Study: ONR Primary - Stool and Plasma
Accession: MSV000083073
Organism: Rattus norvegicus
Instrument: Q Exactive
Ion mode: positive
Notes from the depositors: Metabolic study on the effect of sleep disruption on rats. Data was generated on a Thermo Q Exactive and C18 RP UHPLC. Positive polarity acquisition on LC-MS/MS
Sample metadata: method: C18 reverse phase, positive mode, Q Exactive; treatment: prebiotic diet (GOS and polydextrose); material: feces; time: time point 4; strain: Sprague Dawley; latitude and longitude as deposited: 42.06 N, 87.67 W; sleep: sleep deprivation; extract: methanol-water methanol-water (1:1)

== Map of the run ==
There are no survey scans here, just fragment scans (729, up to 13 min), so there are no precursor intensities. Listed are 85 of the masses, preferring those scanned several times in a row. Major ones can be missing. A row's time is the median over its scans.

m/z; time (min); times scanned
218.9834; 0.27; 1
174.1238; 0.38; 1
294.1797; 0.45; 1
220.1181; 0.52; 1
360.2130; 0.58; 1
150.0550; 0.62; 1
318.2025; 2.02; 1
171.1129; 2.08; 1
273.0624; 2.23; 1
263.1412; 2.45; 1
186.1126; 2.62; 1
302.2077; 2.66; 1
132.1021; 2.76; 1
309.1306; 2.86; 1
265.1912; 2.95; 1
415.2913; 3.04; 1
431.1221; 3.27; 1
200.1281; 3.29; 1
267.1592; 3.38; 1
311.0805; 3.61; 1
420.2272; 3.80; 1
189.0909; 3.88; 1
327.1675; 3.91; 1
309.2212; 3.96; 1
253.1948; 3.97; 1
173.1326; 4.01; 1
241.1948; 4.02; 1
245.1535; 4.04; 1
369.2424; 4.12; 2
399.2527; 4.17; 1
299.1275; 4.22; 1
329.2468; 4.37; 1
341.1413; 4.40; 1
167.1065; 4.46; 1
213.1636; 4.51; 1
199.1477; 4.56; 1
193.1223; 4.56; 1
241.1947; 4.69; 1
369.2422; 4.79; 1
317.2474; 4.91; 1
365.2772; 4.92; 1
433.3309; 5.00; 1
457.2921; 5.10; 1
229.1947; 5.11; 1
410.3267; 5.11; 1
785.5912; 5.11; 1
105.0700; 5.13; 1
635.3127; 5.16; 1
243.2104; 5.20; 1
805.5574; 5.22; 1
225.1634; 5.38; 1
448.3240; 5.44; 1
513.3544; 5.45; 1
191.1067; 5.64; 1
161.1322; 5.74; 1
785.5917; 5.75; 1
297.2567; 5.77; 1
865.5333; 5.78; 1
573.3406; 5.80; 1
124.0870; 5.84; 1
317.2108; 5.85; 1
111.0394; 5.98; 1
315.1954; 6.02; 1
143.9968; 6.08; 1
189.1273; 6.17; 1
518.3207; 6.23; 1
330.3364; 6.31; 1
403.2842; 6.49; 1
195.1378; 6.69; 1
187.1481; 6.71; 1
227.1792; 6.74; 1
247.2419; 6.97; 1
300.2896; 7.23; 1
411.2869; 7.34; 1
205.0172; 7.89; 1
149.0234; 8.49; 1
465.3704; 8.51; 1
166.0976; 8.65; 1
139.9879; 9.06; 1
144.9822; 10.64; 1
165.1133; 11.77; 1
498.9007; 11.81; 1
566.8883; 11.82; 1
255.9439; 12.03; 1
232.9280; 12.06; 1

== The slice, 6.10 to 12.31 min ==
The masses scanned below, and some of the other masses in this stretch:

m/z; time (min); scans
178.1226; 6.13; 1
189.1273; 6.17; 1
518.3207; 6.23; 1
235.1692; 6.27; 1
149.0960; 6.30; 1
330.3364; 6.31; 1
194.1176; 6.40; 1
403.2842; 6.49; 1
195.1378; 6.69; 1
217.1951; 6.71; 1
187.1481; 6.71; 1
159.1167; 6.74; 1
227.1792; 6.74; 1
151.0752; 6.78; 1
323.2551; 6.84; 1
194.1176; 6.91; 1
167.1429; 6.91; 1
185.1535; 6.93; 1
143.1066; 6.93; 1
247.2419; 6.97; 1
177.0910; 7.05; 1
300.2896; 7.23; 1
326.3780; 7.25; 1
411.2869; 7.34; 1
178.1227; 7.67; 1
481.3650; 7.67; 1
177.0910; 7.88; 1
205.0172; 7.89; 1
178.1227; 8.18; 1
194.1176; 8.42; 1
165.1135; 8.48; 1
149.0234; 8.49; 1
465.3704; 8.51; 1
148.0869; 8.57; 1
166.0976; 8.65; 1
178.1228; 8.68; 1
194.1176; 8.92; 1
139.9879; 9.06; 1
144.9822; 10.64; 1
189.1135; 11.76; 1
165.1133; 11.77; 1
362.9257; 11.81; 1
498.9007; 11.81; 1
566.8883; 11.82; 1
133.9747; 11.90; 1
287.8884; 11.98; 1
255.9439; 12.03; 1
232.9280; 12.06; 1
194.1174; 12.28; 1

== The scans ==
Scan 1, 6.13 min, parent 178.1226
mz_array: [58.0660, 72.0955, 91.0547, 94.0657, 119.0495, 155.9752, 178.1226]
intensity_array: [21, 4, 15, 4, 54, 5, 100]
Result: The ion is C11H16NO+. Estimated probability 1.00.
Structure candidates for C11H16NO [M]+, most likely first: (3-formylphenyl)methyl-trimethylazanium, C[N+](C)(C)Cc1cccc(C=O)c1, p=0.34 | (2-formylphenyl)methyl-trimethylazanium, C[N+](C)(C)Cc1ccccc1C=O, p=0.27 | trimethyl(phenacyl)azanium, C[N+](C)(C)CC(=O)c1ccccc1, p=0.16 | (4-formylphenyl)methyl-trimethylazanium, C[N+](C)(C)Cc1ccc(C=O)cc1, p=0.04 | other, p=0.19
Peak assignments: 58.0660 C3H8N+ | 91.0547 C7H7+ loss of C4H9NO | 94.0657 C6H8N+ loss of C5H8O | 119.0495 C8H7O+ loss of C3H9N | 178.1226 C11H16NO+ (precursor)

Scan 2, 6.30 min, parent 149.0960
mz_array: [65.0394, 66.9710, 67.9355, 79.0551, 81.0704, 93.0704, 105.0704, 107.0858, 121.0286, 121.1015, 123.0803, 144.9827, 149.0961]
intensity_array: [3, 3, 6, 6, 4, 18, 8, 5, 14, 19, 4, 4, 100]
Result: The ion is C10H13O+. Estimated probability 1.00.
Peak assignments: 65.0394 C5H5+ loss of C5H8O | 79.0551 C6H7+ loss of C4H6O | 81.0704 C6H9+ loss of C4H4O | 93.0704 C7H9+ loss of C3H4O | 105.0704 C8H9+ loss of C2H4O | 107.0858 C8H11+ loss of C2H2O | 121.1015 C9H13+ loss of CO | 123.0803 C8H11O+ loss of C2H2 | 149.0961 C10H13O+ (precursor)

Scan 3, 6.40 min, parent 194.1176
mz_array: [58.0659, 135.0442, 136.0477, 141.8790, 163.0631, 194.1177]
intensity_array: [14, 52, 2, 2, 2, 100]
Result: Likely formula C11H15NO2 ([M+H]+, ion C11H16NO2+). Estimated probability 0.92.
Structure candidates for C11H15NO2 [M+H]+, most likely first: 1,3-Benzodioxolylbutanamine, CCC(N)Cc1ccc2c(c1)OCO2, p=0.12 | CNC(C)Cc1cccc(C(=O)O)c1 (in silico), p=0.06 | 3-[[ethyl(methyl)amino]methyl]benzoic acid, CCN(C)Cc1cccc(C(=O)O)c1, p=0.05 | other, p=0.77
Peak assignments: 58.0659 C3H8N+ | 135.0442 C8H7O2+ loss of C3H9N | 194.1177 C11H16NO2+ (precursor)

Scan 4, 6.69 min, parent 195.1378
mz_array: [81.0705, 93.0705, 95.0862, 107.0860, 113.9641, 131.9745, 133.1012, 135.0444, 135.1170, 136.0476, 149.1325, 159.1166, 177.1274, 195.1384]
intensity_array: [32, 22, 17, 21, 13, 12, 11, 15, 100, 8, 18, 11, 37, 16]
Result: The ion is C12H19O2+. Estimated probability 1.00.
Peak assignments: 81.0705 C6H9+ | 93.0705 C7H9+ | 95.0862 C7H11+ | 107.0860 C8H11+ loss of C4H8O2 | 133.1012 C10H13+ loss of C2H6O2 | 135.1170 C10H15+ loss of C2H4O2 | 149.1325 C11H17+ loss of CH2O2 | 159.1166 C12H15+ loss of 2 H2O | 177.1274 C12H17O+ loss of H2O | 195.1384 C12H19O2+ (precursor)

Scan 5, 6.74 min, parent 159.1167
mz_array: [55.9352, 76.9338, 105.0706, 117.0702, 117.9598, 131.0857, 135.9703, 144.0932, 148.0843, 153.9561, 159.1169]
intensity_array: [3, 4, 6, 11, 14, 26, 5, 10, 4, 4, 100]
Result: The ion is C12H15+. Estimated probability 1.00.
Peak assignments: 105.0706 C8H9+ loss of C4H6 | 117.0702 C9H9+ loss of C3H6 | 131.0857 C10H11+ loss of C2H4 | 144.0932 C11H12+• | 159.1169 C12H15+ (precursor)

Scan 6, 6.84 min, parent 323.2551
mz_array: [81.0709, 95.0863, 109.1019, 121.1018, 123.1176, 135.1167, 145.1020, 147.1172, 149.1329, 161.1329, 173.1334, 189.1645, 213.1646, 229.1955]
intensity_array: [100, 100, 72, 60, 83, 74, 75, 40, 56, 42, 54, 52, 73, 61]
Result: Best ion formula, uncertain: C18H36NaO3+. The call may need more than this one scan. Estimated probability 0.50.
Peak assignments: 81.0709 C6H9+ | 95.0863 C7H11+ | 109.1019 C8H13+ | 121.1018 C9H13+ | 123.1176 C9H15+ | 135.1167 C10H15+ | 147.1172 C11H15+ | 149.1329 C11H17+ | 161.1329 C12H17+

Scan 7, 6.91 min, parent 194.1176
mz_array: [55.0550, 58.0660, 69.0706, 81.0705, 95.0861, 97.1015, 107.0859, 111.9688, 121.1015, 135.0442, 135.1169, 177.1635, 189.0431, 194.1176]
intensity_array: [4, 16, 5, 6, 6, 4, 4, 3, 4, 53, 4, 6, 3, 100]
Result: The ion is C11H16NO2+. Estimated probability 1.00.
Peak assignments: 55.0550 C4H7+ | 58.0660 C3H8N+ | 69.0706 C5H9+ | 81.0705 C6H9+ | 95.0861 C7H11+ loss of C4H5NO2 | 97.1015 C7H13+ loss of C4H3NO2 | 107.0859 C8H11+ loss of C3H5NO2 | 121.1015 C9H13+ loss of C2H3NO2 | 135.0442 C8H7O2+ loss of C3H9N | 135.1169 C10H15+ loss of CHNO2 | 194.1176 C11H16NO2+ (precursor)

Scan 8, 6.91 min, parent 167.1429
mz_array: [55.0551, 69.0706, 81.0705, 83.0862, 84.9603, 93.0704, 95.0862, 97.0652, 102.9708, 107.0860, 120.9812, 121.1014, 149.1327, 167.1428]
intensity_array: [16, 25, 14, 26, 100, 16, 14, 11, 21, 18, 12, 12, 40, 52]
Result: The ion is C11H19O+. Estimated probability 1.00.
Peak assignments: 55.0551 C4H7+ | 69.0706 C5H9+ loss of C6H10O | 81.0705 C6H9+ loss of C5H10O | 83.0862 C6H11+ loss of C5H8O | 93.0704 C7H9+ loss of C4H10O | 95.0862 C7H11+ loss of C4H8O | 97.0652 C6H9O+ loss of C5H10 | 107.0860 C8H11+ loss of C3H8O | 121.1014 C9H13+ loss of C2H6O | 149.1327 C11H17+ loss of H2O | 167.1428 C11H19O+ (precursor)

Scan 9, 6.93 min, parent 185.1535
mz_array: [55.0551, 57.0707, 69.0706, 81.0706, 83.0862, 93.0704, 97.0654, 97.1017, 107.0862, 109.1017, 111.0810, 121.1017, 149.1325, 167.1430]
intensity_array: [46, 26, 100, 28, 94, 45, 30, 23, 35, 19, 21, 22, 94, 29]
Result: Likely delta-Undecalactone, CCCCCCC1CCCC(=O)O1 or a close isomer (C11H20O2, [M+H]+). Estimated probability 0.80.
Structure candidates, most likely first: delta-Undecalactone, CCCCCCC1CCCC(=O)O1 as [M+H]+, p=0.31 | 11-hydroxyundecanoic acid, O=C(O)CCCCCCCCCCO as [M+H-H2O]+, p=0.06 | CCCCCCC1(C)CCC(=O)O1 as [M+H]+, p=0.04 | other, p=0.59
Peak assignments: 55.0551 C4H7+ | 57.0707 C4H9+ | 69.0706 C5H9+ | 81.0706 C6H9+ | 83.0862 C6H11+ | 93.0704 C7H9+ | 97.0654 C6H9O+ loss of C5H12O | 97.1017 C7H13+ loss of C4H8O2 | 107.0862 C8H11+ | 109.1017 C8H13+ loss of C3H8O2 | 111.0810 C7H11O+ loss of C4H10O | 121.1017 C9H13+ | 149.1325 C11H17+ loss of 2 H2O | 167.1430 C11H19O+ loss of H2O

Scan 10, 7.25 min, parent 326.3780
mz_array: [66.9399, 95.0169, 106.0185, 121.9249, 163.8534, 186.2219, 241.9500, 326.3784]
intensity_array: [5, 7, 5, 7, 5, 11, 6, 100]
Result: [M]+ of C22H48N; a weak lead is Didecyl-dimethylammonium, CCCCCCCCCC[N+](C)(C)CCCCCCCCCC or something close to it.

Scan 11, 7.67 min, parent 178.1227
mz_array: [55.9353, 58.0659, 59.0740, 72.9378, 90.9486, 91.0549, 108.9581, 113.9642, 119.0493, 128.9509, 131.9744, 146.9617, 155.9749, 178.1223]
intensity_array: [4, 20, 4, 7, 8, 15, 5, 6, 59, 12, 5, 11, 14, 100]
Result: The ion is C11H16NO+. Estimated probability 1.00.
Structure candidates for C11H16NO [M]+, most likely first: (2-formylphenyl)methyl-trimethylazanium, C[N+](C)(C)Cc1ccccc1C=O, p=0.28 | trimethyl(phenacyl)azanium, C[N+](C)(C)CC(=O)c1ccccc1, p=0.17 | (3-formylphenyl)methyl-trimethylazanium, C[N+](C)(C)Cc1cccc(C=O)c1, p=0.11 | (4-formylphenyl)methyl-trimethylazanium, C[N+](C)(C)Cc1ccc(C=O)cc1, p=0.07 | other, p=0.37
Peak assignments: 58.0659 C3H8N+ | 91.0549 C7H7+ loss of C4H9NO | 119.0493 C8H7O+ loss of C3H9N | 178.1223 C11H16NO+ (precursor)

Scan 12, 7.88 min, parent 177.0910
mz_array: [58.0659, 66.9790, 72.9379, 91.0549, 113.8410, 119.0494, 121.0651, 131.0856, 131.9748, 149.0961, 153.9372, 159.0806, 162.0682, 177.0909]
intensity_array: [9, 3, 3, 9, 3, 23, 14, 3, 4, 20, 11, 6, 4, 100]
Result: The ion is C11H13O2+. Estimated probability 1.00.
Peak assignments: 91.0549 C7H7+ loss of C4H6O2 | 119.0494 C8H7O+ loss of C3H6O | 121.0651 C8H9O+ loss of C3H4O | 131.0856 C10H11+ loss of CH2O2 | 149.0961 C10H13O+ loss of CO | 159.0806 C11H11O+ loss of H2O | 162.0682 C10H10O2+• | 177.0909 C11H13O2+ (precursor)

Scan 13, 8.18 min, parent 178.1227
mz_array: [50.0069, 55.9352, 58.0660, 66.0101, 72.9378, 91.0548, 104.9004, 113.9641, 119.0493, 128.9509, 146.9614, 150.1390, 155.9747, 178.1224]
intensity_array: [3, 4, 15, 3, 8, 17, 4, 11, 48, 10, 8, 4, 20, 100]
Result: The ion is C11H16NO+. Estimated probability 1.00.
Structure candidates for C11H16NO [M]+, most likely first: (2-formylphenyl)methyl-trimethylazanium, C[N+](C)(C)Cc1ccccc1C=O, p=0.28 | trimethyl(phenacyl)azanium, C[N+](C)(C)CC(=O)c1ccccc1, p=0.17 | (3-formylphenyl)methyl-trimethylazanium, C[N+](C)(C)Cc1cccc(C=O)c1, p=0.11 | (4-formylphenyl)methyl-trimethylazanium, C[N+](C)(C)Cc1ccc(C=O)cc1, p=0.07 | other, p=0.37
Peak assignments: 58.0660 C3H8N+ | 91.0548 C7H7+ loss of C4H9NO | 119.0493 C8H7O+ loss of C3H9N | 178.1224 C11H16NO+ (precursor)

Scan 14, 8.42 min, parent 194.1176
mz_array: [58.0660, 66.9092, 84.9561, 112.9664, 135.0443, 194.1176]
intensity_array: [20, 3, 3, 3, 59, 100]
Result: Likely formula C11H15NO2 ([M+H]+, ion C11H16NO2+). Estimated probability 0.91.
Structure candidates for C11H15NO2 [M+H]+, most likely first: 1,3-Benzodioxolylbutanamine, CCC(N)Cc1ccc2c(c1)OCO2, p=0.16 | 3-[[ethyl(methyl)amino]methyl]benzoic acid, CCN(C)Cc1cccc(C(=O)O)c1, p=0.05 | other, p=0.79
Peak assignments: 58.0660 C3H8N+ | 135.0443 C8H7O2+ loss of C3H9N | 194.1176 C11H16NO2+ (precursor)

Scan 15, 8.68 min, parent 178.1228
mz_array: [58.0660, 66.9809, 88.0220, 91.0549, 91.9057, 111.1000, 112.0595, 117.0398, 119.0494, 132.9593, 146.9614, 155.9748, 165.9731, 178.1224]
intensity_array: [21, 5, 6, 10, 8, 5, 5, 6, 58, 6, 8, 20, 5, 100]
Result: The ion is C11H16NO+. Estimated probability 1.00.
Structure candidates for C11H16NO [M]+, most likely first: trimethyl(phenacyl)azanium, C[N+](C)(C)CC(=O)c1ccccc1, p=0.23 | (3-formylphenyl)methyl-trimethylazanium, C[N+](C)(C)Cc1cccc(C=O)c1, p=0.18 | (2-formylphenyl)methyl-trimethylazanium, C[N+](C)(C)Cc1ccccc1C=O, p=0.17 | (4-formylphenyl)methyl-trimethylazanium, C[N+](C)(C)Cc1ccc(C=O)cc1, p=0.04 | other, p=0.38
Peak assignments: 58.0660 C3H8N+ | 91.0549 C7H7+ loss of C4H9NO | 119.0494 C8H7O+ loss of C3H9N | 178.1224 C11H16NO+ (precursor)

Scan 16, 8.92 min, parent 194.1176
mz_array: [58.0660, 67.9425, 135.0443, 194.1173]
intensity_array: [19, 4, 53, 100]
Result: Likely formula C11H15NO2 ([M+H]+, ion C11H16NO2+). Estimated probability 0.93.
Structure candidates for C11H15NO2 [M+H]+, most likely first: 1,3-Benzodioxolylbutanamine, CCC(N)Cc1ccc2c(c1)OCO2, p=0.13 | 3-[[ethyl(methyl)amino]methyl]benzoic acid, CCN(C)Cc1cccc(C(=O)O)c1, p=0.06 | CNC(C)Cc1cccc(C(=O)O)c1 (in silico), p=0.06 | other, p=0.75
Peak assignments: 58.0660 C3H8N+ | 135.0443 C8H7O2+ loss of C3H9N | 194.1173 C11H16NO2+ (precursor)

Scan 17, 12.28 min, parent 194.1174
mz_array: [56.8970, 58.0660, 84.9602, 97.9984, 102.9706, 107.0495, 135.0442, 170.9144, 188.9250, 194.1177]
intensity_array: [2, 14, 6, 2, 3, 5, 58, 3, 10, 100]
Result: The ion is C11H16NO2+. Estimated probability 1.00.
Structure candidates for C11H16NO2 [M]+, most likely first: (4-carboxyphenyl)methyl-trimethylazanium, C[N+](C)(C)Cc1ccc(C(=O)O)cc1, p=0.41 | (3-carboxyphenyl)methyl-trimethylazanium, C[N+](C)(C)Cc1cccc(C(=O)O)c1, p=0.05 | other, p=0.54
Peak assignments: 58.0660 C3H8N+ | 107.0495 C7H7O+ loss of C4H9NO | 135.0442 C8H7O2+ loss of C3H9N | 194.1177 C11H16NO2+ (precursor)

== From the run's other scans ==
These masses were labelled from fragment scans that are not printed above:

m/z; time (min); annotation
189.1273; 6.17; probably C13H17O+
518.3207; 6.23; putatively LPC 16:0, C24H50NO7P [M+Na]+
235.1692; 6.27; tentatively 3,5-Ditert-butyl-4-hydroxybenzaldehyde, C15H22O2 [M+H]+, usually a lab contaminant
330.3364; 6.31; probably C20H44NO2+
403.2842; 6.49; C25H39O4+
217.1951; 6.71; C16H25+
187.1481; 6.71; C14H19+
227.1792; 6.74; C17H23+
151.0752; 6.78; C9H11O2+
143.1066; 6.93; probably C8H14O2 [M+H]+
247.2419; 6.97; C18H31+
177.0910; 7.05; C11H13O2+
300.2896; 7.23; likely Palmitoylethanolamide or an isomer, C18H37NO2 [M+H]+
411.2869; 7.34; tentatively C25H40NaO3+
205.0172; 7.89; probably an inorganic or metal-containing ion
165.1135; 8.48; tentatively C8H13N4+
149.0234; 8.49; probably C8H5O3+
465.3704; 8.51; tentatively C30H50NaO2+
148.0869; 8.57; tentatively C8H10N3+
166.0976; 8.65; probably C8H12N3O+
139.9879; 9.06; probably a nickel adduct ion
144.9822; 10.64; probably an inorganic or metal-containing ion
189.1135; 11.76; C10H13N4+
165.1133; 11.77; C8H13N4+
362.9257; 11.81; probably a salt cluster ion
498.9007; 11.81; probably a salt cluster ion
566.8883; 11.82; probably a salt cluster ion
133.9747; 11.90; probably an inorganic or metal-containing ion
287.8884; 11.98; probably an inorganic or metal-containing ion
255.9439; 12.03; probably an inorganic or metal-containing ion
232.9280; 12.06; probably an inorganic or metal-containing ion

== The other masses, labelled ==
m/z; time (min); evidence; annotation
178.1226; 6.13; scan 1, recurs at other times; C11H16NO+ (perhaps background, or a peak's tail)
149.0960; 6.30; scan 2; C10H13O+
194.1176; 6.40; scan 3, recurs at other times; probably C11H15NO2 [M+H]+ (perhaps background, or a peak's tail)
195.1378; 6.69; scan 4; C12H19O2+
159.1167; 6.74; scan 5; C12H15+
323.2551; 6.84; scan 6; tentatively C18H36NaO3+
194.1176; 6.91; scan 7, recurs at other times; C11H16NO2+ (perhaps background, or a peak's tail)
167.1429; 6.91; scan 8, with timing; probably [M+H-H2O]+ of the molecule that gives 185.1535 (likely delta-Undecalactone or an isomer)
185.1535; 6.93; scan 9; likely delta-Undecalactone or an isomer, C11H20O2 [M+H]+
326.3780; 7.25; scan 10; tentatively Didecyl-dimethylammonium or an isomer, C22H48N [M]+, usually a lab contaminant
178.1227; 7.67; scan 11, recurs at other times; C11H16NO+ (perhaps background, or a peak's tail)
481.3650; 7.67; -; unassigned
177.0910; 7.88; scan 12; C11H13O2+
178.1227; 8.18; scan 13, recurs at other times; C11H16NO+ (perhaps background, or a peak's tail)
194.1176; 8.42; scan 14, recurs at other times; probably C11H15NO2 [M+H]+ (perhaps background, or a peak's tail)
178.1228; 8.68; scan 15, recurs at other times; C11H16NO+ (perhaps background, or a peak's tail)
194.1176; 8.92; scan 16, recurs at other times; probably C11H15NO2 [M+H]+ (perhaps background, or a peak's tail)
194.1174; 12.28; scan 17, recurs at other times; C11H16NO2+ (perhaps background, or a peak's tail)

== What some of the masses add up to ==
- At 6.93 min, 2 masses probably come from one molecule, likely delta-Undecalactone or an isomer (C11H20O2): 185.1535 [M+H]+ and 167.1429 [M+H-H2O]+.